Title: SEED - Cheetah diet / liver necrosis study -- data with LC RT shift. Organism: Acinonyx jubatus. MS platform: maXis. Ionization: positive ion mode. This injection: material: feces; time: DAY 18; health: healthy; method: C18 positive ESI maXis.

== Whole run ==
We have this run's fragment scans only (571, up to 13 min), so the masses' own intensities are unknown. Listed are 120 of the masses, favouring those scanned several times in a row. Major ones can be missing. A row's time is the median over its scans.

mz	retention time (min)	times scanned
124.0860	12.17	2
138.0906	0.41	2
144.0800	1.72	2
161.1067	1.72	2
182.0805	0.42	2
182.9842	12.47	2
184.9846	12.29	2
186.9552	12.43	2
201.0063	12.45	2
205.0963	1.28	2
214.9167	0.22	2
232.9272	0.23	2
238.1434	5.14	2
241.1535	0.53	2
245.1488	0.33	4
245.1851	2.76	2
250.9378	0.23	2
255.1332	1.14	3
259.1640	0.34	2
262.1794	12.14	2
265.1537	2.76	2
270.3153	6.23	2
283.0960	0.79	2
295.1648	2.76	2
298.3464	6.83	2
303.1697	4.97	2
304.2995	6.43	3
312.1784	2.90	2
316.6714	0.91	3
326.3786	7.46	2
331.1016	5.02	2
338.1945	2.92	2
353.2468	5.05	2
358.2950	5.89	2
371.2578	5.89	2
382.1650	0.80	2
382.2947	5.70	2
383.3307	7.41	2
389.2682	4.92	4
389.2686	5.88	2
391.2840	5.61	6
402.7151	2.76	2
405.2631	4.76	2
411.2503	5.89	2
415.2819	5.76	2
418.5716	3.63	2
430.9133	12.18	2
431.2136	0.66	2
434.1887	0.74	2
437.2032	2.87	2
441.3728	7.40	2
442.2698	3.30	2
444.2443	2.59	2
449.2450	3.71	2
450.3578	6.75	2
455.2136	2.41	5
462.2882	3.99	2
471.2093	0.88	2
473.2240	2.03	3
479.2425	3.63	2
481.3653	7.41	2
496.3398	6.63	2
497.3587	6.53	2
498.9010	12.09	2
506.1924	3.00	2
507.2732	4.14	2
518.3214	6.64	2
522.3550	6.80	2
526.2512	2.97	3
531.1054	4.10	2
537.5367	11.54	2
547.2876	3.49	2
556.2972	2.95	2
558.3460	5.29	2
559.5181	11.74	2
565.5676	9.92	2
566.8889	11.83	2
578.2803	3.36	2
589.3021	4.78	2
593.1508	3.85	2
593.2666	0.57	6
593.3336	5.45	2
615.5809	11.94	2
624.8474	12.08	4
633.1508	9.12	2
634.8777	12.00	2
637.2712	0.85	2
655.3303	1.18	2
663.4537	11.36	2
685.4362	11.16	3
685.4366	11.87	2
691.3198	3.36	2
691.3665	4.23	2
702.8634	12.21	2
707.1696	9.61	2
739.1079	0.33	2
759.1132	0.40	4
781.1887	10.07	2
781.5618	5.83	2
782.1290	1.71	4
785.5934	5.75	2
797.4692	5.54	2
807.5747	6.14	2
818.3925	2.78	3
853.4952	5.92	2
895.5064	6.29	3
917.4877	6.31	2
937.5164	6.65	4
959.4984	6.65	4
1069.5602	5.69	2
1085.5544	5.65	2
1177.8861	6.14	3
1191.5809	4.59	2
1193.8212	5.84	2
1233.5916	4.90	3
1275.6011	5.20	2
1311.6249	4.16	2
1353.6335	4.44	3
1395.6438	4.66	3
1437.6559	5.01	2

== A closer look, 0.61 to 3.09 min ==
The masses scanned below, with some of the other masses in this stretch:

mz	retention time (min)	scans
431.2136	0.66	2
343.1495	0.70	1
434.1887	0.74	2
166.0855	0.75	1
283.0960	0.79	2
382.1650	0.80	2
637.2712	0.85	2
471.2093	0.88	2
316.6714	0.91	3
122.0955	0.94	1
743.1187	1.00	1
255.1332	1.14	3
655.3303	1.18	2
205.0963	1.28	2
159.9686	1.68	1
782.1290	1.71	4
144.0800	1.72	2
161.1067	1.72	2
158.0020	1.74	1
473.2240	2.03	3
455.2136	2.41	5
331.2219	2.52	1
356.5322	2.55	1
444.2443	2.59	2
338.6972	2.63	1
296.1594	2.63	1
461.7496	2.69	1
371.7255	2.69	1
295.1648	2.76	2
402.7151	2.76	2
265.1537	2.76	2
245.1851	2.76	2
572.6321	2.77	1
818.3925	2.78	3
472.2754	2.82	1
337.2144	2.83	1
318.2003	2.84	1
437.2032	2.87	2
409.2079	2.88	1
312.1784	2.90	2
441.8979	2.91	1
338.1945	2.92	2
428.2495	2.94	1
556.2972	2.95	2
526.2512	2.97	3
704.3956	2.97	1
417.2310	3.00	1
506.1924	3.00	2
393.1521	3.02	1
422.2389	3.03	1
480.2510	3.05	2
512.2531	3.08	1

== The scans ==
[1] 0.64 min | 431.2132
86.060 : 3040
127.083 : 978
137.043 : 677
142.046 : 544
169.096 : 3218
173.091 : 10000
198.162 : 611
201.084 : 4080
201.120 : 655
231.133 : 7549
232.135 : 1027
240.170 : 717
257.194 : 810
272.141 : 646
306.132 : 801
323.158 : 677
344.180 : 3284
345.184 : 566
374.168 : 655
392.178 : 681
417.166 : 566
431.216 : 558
C18H31N4O8+; most likely C18H30N4O8 as [M+H]+. No structure assigned.
Candidates for C18H30N4O8 [M+H]+, with the chance of each:
  CC(C)C(NC(=O)C1CC(O)CN1C(=O)C1CC(O)CN1C(=O)C(N)CO)C(=O)O (in silico): 0.18
  none of these: 0.82
Annotated peaks:
  431.216 C18H31N4O8+ precursor
  344.180 C15H26N3O6+ (C3H5NO2 lost)
  323.158 C16H23N2O5+ (C2H8N2O3 lost)
  306.132 C16H20NO5+
  257.194 C12H25N4O2+ (C6H6O6 lost)
  240.170 C12H22N3O2+ (C6H9NO6 lost)
  231.133 C10H19N2O4+
  173.091 C7H13N2O3+
  169.096 C8H13N2O2+
  137.043 C4H9O5+
  86.060 C4H8NO+

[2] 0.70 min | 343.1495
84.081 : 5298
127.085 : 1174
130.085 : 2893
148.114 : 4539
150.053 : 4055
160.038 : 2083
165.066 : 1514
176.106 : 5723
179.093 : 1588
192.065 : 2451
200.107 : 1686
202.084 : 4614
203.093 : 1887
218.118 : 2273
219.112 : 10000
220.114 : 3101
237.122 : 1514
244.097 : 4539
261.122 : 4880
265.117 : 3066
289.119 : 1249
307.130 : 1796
C15H23N2O7+; most likely C15H22N2O7 as [M+H]+. No structure assigned.
Candidates for C15H22N2O7 [M+H]+, with the chance of each:
  NC(CCCCn1c(C(=O)O)ccc1C1OCC(O)C1O)C(=O)O (in silico): 0.13
  none of these: 0.87
Annotated peaks:
  265.117 C13H17N2O4+ (C2H6O3 lost)
  261.122 C14H17N2O3+
  244.097 C14H14NO3+
  237.122 C12H17N2O3+ (C3H6O4 lost)
  219.112 C12H15N2O2+ (C3H8O5 lost)
  203.093 C12H13NO2+•
  200.107 C13H14NO+
  192.065 C10H10NO3+ (C5H13NO4 lost)
  179.093 C10H13NO2+•
  176.106 C11H14NO+ (C4H9NO6 lost)
  160.038 C9H6NO2+
  150.053 C8H8NO2+ (C7H15NO5 lost)
  130.085 C6H12NO2+
  84.081 C5H10N+

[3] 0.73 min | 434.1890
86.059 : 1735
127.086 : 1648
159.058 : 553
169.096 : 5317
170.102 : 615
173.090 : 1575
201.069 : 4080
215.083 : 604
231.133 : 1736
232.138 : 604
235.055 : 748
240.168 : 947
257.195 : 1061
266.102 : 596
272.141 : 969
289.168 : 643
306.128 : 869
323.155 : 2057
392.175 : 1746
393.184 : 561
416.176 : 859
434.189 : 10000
C17H32N5O4S2+; most likely C17H31N5O4S2 as [M+H]+. No structure assigned. This scan alone may not settle the call.
Annotated peaks:
  434.189 C17H32N5O4S2+ precursor
  416.176 C17H30N5O3S2+ (H2O lost)
  392.175 C15H30N5O3S2+ (C2H2O lost)
  323.155 C12H27N4O2S2+ (C5H5NO2 lost)
  306.128 C12H24N3O2S2+ (C5H8N2O2 lost)
  289.168 C12H25N4O2S+ (C5H7NO2S lost)
  272.141 C12H22N3O2S+ (C5H10N2O2S lost)
  266.102 C14H20NS2+ (C3H12N4O4 lost)
  257.195 C12H25N4O2+ (C5H7NO2S2 lost)
  240.168 C12H22N3O2+ (C5H10N2O2S2 lost)
  231.133 C10H19N2O4+
  215.083 C9H15N2O2S+
  169.096 C8H13N2O2+
  159.058 C6H11N2OS+
  127.086 C6H11N2O+
  86.059 C4H8NO+

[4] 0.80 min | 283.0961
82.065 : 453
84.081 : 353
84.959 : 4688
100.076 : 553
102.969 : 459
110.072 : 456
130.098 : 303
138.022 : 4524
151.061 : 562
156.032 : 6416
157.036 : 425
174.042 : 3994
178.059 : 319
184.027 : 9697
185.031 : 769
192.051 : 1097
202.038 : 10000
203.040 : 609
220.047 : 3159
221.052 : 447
Probably not a sample metabolite as such: calcium adduct ion, CaC11H19N2O4+.

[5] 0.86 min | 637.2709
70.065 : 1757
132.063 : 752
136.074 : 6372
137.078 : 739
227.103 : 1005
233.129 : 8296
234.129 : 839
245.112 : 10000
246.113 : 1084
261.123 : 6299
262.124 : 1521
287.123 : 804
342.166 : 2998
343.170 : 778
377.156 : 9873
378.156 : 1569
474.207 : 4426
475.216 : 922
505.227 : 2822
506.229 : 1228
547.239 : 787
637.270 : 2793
C29H41N4O12+; most likely C29H40N4O12 as [M+H]+. No structure assigned.
Annotated peaks:
  637.270 C29H41N4O12+ precursor
  547.239 C26H35N4O9+ (C3H6O3 lost)
  505.227 C24H33N4O8+ (C5H8O4 lost)
  475.216 C23H31N4O7+ (C6H10O5 lost)
  474.207 C20H32N3O10+ (C9H9NO2 lost)
  287.123 C12H19N2O6+
  261.123 C14H17N2O3+
  245.112 C10H17N2O5+
  227.103 C13H13N3O+•
  136.074 C8H10NO+
  70.065 C4H8N+

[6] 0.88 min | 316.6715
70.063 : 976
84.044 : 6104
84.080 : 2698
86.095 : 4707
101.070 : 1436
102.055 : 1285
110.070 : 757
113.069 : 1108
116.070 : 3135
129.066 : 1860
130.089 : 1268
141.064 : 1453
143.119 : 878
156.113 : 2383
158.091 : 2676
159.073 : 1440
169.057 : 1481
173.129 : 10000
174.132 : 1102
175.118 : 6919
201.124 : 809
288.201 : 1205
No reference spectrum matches. No formula scored well. By mass alone: 116.070 C5H10NO2+, 110.070 C5H8N3+, 101.070 C4H9N2O+, 86.095 C5H12N+, 84.080 C5H10N+, 84.044 C4H6NO+. Commonly read as 86.095 (leucine or isoleucine immonium), 84.080 (lysine or pipecolate immonium), 84.044 (glutamate or glutamine fragment), though other structures fit.

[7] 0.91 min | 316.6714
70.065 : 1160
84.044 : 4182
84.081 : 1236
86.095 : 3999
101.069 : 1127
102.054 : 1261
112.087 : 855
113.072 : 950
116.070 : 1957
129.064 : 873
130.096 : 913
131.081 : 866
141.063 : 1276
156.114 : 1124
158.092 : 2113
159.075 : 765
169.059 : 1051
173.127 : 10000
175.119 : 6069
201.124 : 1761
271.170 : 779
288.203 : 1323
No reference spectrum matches. No formula scored well. By mass alone: 116.070 C5H10NO2+, 102.054 C4H8NO2+, 86.095 C5H12N+, 84.081 C5H10N+, 84.044 C4H6NO+, 70.065 C4H8N+. Commonly read as 86.095 (leucine or isoleucine immonium), 84.044 (glutamate or glutamine fragment), though other structures fit.

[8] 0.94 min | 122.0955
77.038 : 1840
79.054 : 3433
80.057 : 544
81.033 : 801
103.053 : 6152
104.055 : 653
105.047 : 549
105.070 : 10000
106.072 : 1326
Best ion formula, uncertain: C8H12N+. This scan alone may not settle the call.
Annotated peaks:
  105.070 C8H9+ (NH3 lost)
  79.054 C6H7+ (C2H5N lost)
  77.038 C6H5+ (C2H7N lost)

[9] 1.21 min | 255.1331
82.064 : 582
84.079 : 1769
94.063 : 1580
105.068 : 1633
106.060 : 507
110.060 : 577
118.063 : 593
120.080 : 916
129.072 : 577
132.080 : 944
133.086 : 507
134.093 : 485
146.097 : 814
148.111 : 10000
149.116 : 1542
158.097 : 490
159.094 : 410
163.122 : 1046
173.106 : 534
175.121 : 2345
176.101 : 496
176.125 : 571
C12H19N2O4+; most likely C12H18N2O4 as [M+H]+. No structure assigned.
Annotated peaks:
  175.121 C11H15N2+ (CH4O4 lost)
  173.106 C11H13N2+
  163.122 C10H15N2+ (C2H4O4 lost)
  148.111 C10H14N+ (C2H5NO4 lost)
  133.086 C6H13O3+ (C6H6N2O lost)
  132.080 C9H10N+ (C3H9NO4 lost)
  120.080 C8H10N+ (C4H9NO4 lost)
  110.060 C6H8NO+ (C6H11NO3 lost)
  84.079 C5H10N+ (C7H9NO4 lost)
  82.064 C5H8N+ (C7H11NO4 lost)

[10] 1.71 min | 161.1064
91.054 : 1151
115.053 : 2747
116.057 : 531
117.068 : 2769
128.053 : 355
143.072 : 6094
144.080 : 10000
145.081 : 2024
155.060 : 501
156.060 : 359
Likely Tryptamine, NCCc1c[nH]c2ccccc12 (C10H12N2, [M+H]+).
Candidates for C10H12N2 [M+H]+, with the chance of each:
  Tryptamine, NCCc1c[nH]c2ccccc12: 0.83
  none of these: 0.17
Annotated peaks:
  144.080 C10H10N+ (NH3 lost)
  143.072 C10H9N+•
  117.068 C9H9+ (CH4N2 lost)
  115.053 C9H7+ (CH6N2 lost)
  91.054 C7H7+ (C3H6N2 lost)

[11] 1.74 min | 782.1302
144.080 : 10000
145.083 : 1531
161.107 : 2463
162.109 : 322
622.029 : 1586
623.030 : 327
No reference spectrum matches. No formula scored well. By mass alone: 161.107 C10H13N2+, 144.080 C10H10N+.

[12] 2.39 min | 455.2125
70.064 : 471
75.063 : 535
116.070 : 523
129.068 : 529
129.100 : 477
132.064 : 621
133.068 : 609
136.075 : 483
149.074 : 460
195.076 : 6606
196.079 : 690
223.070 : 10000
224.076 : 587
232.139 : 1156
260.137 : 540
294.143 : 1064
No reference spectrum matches. No formula scored well. By mass alone: 129.068 C10H9+, 116.070 C5H10NO2+.

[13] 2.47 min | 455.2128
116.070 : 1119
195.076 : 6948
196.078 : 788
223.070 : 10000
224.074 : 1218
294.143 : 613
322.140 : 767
Best ion formula, uncertain: C20H31N4O8+. Another ion of the same compound would help confirm this.
Annotated peaks:
  294.143 C14H20N3O4+ (C6H11NO4 lost)
  223.070 C10H11N2O4+
  195.076 C9H11N2O3+
  116.070 C5H10NO2+

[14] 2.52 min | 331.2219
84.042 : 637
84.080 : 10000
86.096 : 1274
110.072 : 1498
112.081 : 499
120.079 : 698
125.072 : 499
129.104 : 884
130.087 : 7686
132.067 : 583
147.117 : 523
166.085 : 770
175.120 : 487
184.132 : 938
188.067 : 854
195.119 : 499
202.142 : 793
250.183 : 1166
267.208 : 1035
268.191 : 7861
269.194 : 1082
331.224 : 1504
Ion formula C16H31N2O5+; adduct and structure open. This scan alone may not settle the call.

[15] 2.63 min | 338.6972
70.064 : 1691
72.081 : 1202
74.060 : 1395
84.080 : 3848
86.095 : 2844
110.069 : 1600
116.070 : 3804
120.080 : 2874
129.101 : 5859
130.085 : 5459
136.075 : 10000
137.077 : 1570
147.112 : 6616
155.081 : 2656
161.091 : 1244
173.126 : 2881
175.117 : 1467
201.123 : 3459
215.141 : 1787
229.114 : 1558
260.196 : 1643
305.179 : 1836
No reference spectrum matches. No formula scored well. By mass alone: 120.080 C8H10N+, 116.070 C5H10NO2+, 86.095 C5H12N+, 84.080 C5H10N+, 74.060 C3H8NO+, 72.081 C4H10N+. Commonly read as 120.080 (phenylalanine immonium), 86.095 (leucine or isoleucine immonium), 84.080 (lysine or pipecolate immonium), though other structures fit.

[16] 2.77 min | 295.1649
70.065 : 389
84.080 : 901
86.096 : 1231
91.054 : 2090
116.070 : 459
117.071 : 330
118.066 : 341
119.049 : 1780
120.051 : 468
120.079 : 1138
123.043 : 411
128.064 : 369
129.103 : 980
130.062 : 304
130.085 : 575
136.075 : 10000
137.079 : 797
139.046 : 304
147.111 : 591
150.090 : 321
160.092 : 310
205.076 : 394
Likely H-Tyr-Leu-OH, CC(C)CC(NC(=O)C(N)Cc1ccc(O)cc1)C(=O)O or a close isomer (C15H22N2O4, [M+H]+).
Candidates for C15H22N2O4 [M+H]+, with the chance of each:
  H-Tyr-Leu-OH, CC(C)CC(NC(=O)C(N)Cc1ccc(O)cc1)C(=O)O: 0.38
  H-Tyr-Ile-OH, CCC(C)C(NC(=O)C(N)Cc1ccc(O)cc1)C(=O)O: 0.09
  none of these: 0.53
Annotated peaks:
  136.075 C8H10NO+ (C7H13NO3 lost)
  130.085 C6H12NO2+ (C9H11NO2 lost)
  123.043 C7H7O2+ (C8H16N2O2 lost)
  119.049 C8H7O+ (C7H16N2O3 lost)
  116.070 C5H10NO2+ (C10H13NO2 lost)
  91.054 C7H7+
  86.096 C5H12N+
  84.080 C5H10N+

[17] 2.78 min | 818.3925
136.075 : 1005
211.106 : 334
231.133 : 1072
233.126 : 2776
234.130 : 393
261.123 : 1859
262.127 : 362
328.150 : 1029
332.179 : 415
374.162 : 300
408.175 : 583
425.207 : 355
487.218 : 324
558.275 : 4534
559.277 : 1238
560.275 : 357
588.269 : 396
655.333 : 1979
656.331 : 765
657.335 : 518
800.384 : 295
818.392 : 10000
Best ion formula, uncertain: C38H56N7O13+.
Annotated peaks:
  818.392 C38H56N7O13+ precursor
  332.179 C14H26N3O6+
  261.123 C14H17N2O3+
  211.106 C10H15N2O3+
  136.075 C8H10NO+

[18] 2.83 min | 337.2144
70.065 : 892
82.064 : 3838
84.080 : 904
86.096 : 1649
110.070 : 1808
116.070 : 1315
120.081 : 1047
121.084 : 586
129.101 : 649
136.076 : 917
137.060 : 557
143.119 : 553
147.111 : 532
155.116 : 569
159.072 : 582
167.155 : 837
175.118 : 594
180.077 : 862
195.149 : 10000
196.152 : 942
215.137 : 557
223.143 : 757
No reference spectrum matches. No formula scored well. By mass alone: 147.111 C6H15N2O2+, 136.076 C8H10NO+, 120.081 C8H10N+, 116.070 C5H10NO2+, 110.070 C5H8N3+, 86.096 C5H12N+, 84.080 C5H10N+, 82.064 C5H8N+, 70.065 C4H8N+. Commonly read as 110.070 (histidine immonium), 86.096 (leucine or isoleucine immonium), though other structures fit.

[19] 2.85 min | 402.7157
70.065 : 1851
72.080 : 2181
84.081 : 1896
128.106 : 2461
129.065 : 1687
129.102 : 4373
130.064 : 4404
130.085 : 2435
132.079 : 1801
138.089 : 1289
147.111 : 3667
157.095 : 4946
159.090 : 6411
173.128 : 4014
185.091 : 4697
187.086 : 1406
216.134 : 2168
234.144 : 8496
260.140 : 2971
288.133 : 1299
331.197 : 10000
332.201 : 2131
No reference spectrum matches. No formula scored well. By mass alone: 159.090 C10H11N2+, 147.111 C6H15N2O2+, 130.064 C9H8N+, 129.065 C5H9N2O2+, 84.081 C5H10N+, 72.080 C4H10N+, 70.065 C4H8N+. Commonly read as 159.090 (tryptophan immonium), 130.064 (indole methylene), 84.081 (lysine or pipecolate immonium), though other structures fit.

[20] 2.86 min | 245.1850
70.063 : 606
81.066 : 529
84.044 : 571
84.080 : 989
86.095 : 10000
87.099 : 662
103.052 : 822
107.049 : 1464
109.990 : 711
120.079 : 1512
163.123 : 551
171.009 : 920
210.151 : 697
Ion formula C12H25N2O3+; adduct and structure open. This scan alone may not settle the call. Much of the strong signal is not assigned to this ion.

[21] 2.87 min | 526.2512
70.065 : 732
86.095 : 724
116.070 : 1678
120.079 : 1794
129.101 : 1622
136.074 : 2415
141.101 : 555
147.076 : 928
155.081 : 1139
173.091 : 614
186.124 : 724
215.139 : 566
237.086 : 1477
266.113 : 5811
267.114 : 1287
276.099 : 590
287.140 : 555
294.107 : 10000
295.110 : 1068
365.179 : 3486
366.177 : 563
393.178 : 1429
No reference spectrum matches. No formula scored well. By mass alone: 173.091 C7H13N2O3+, 120.079 C8H10N+, 116.070 C5H10NO2+, 86.095 C5H12N+, 70.065 C4H8N+. Commonly read as 120.079 (phenylalanine immonium), though other structures fit.

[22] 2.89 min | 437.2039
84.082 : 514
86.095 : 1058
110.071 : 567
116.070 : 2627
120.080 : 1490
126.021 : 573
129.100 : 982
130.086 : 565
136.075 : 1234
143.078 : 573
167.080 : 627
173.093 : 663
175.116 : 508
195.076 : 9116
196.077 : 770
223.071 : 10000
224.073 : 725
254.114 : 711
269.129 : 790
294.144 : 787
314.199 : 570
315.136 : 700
Best ion formula, uncertain: C20H29N4O7+.
Annotated peaks:
  294.144 C14H20N3O4+ (C6H9NO3 lost)
  223.071 C10H11N2O4+
  195.076 C9H11N2O3+
  167.080 C8H11N2O2+
  136.075 C8H10NO+
  130.086 C6H12NO2+
  120.080 C8H10N+
  116.070 C5H10NO2+
  110.071 C5H8N3+
  86.095 C5H12N+

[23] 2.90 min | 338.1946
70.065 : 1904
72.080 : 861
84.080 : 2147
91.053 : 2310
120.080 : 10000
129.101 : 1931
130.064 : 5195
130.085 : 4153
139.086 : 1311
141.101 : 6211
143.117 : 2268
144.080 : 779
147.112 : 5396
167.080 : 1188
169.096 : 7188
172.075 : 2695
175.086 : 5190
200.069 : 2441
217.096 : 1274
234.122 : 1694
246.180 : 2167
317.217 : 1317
Best ion formula, uncertain: C16H29NNaO5+. Another ion of the same compound would help confirm this.

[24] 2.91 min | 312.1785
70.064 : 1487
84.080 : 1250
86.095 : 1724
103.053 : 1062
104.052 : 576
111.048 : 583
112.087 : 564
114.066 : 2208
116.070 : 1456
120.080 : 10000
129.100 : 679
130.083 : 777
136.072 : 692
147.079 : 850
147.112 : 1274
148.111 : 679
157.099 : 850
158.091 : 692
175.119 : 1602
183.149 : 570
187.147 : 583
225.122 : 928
Best ion formula, uncertain: C12H22N7O3+. This spectrum alone may not be enough to confirm it.
Annotated peaks:
  175.119 C6H15N4O2+ (C6H7N3O lost)
  158.091 C6H12N3O2+ (C6H10N4O lost)
  147.112 C6H15N2O2+ (C6H7N5O lost)
  120.080 C8H10N+ (C4H12N6O3 lost)
  116.070 C5H10NO2+ (C7H12N6O lost)
  114.066 C4H8N3O+ (C8H14N4O2 lost)
  112.087 C5H10N3+
  86.095 C5H12N+
  84.080 C5H10N+
  70.064 C4H8N+

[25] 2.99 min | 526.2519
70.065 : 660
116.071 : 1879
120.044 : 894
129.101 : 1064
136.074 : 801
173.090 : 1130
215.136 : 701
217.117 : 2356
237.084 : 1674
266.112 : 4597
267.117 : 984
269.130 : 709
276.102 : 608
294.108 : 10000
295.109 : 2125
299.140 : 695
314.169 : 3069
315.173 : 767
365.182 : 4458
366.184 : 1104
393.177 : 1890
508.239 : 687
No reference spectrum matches. No formula scored well. By mass alone: 70.065 C4H8N+.

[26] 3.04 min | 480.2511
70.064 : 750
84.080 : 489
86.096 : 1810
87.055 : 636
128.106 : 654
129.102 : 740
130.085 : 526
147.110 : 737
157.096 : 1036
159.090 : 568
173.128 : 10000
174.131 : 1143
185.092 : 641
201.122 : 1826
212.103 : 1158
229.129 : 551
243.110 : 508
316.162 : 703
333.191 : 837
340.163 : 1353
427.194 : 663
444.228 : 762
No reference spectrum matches. No formula scored well. By mass alone: 159.090 C10H11N2+, 129.102 C6H13N2O+, 87.055 C3H7N2O+, 86.096 C5H12N+, 70.064 C4H8N+. Commonly read as 86.096 (leucine or isoleucine immonium), though other structures fit.

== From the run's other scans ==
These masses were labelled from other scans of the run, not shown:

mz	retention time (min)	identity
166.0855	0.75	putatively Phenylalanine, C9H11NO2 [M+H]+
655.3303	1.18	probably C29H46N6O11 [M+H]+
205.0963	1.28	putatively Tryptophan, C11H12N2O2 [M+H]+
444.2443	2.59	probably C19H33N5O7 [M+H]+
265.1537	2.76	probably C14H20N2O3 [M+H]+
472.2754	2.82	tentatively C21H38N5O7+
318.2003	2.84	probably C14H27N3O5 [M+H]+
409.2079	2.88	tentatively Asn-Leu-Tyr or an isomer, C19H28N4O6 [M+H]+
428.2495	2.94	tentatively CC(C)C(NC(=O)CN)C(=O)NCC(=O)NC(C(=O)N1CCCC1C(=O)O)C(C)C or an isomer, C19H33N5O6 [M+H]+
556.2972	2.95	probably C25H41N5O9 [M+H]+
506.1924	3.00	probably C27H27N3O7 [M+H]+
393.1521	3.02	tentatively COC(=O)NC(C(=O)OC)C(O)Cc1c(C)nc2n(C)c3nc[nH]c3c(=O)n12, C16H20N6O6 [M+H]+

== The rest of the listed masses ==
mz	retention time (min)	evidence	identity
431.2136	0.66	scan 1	probably C18H30N4O8 [M+H]+
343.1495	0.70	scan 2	probably C15H22N2O7 [M+H]+
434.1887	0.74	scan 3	probably C17H31N5O4S2 [M+H]+
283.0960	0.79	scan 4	probably a calcium adduct ion
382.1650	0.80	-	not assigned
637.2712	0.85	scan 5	probably C29H40N4O12 [M+H]+
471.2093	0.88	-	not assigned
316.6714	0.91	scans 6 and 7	not assigned
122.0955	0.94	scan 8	tentatively C8H12N+
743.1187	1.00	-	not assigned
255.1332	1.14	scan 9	probably C12H18N2O4 [M+H]+
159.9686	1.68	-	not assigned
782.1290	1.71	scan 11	not assigned
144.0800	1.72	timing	probably [M+H-NH3]+ of the molecule that gives 161.1067 (likely Tryptamine)
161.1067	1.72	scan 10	likely Tryptamine, C10H12N2 [M+H]+
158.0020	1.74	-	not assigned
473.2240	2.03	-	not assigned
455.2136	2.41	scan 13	tentatively C20H31N4O8+
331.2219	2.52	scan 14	probably C16H31N2O5+
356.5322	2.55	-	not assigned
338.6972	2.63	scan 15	not assigned
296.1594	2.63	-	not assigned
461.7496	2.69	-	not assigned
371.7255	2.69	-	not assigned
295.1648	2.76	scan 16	likely H-Tyr-Leu-OH or an isomer, C15H22N2O4 [M+H]+
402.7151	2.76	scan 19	not assigned
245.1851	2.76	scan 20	probably C12H25N2O3+ (the spectrum may be mixed)
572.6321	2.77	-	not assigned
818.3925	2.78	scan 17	tentatively C38H56N7O13+
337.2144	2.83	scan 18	not assigned
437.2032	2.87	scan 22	tentatively C20H29N4O7+
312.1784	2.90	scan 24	tentatively C12H22N7O3+
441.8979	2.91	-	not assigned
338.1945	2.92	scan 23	tentatively C16H29NNaO5+
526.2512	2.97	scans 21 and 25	not assigned
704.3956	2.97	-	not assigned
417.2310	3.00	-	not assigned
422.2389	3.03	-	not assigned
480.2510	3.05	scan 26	not assigned
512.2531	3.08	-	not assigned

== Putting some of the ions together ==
- At 1.72 min, 2 masses probably come from one molecule, likely Tryptamine (C10H12N2): 161.1067 [M+H]+ and 144.0800 [M+H-NH3]+.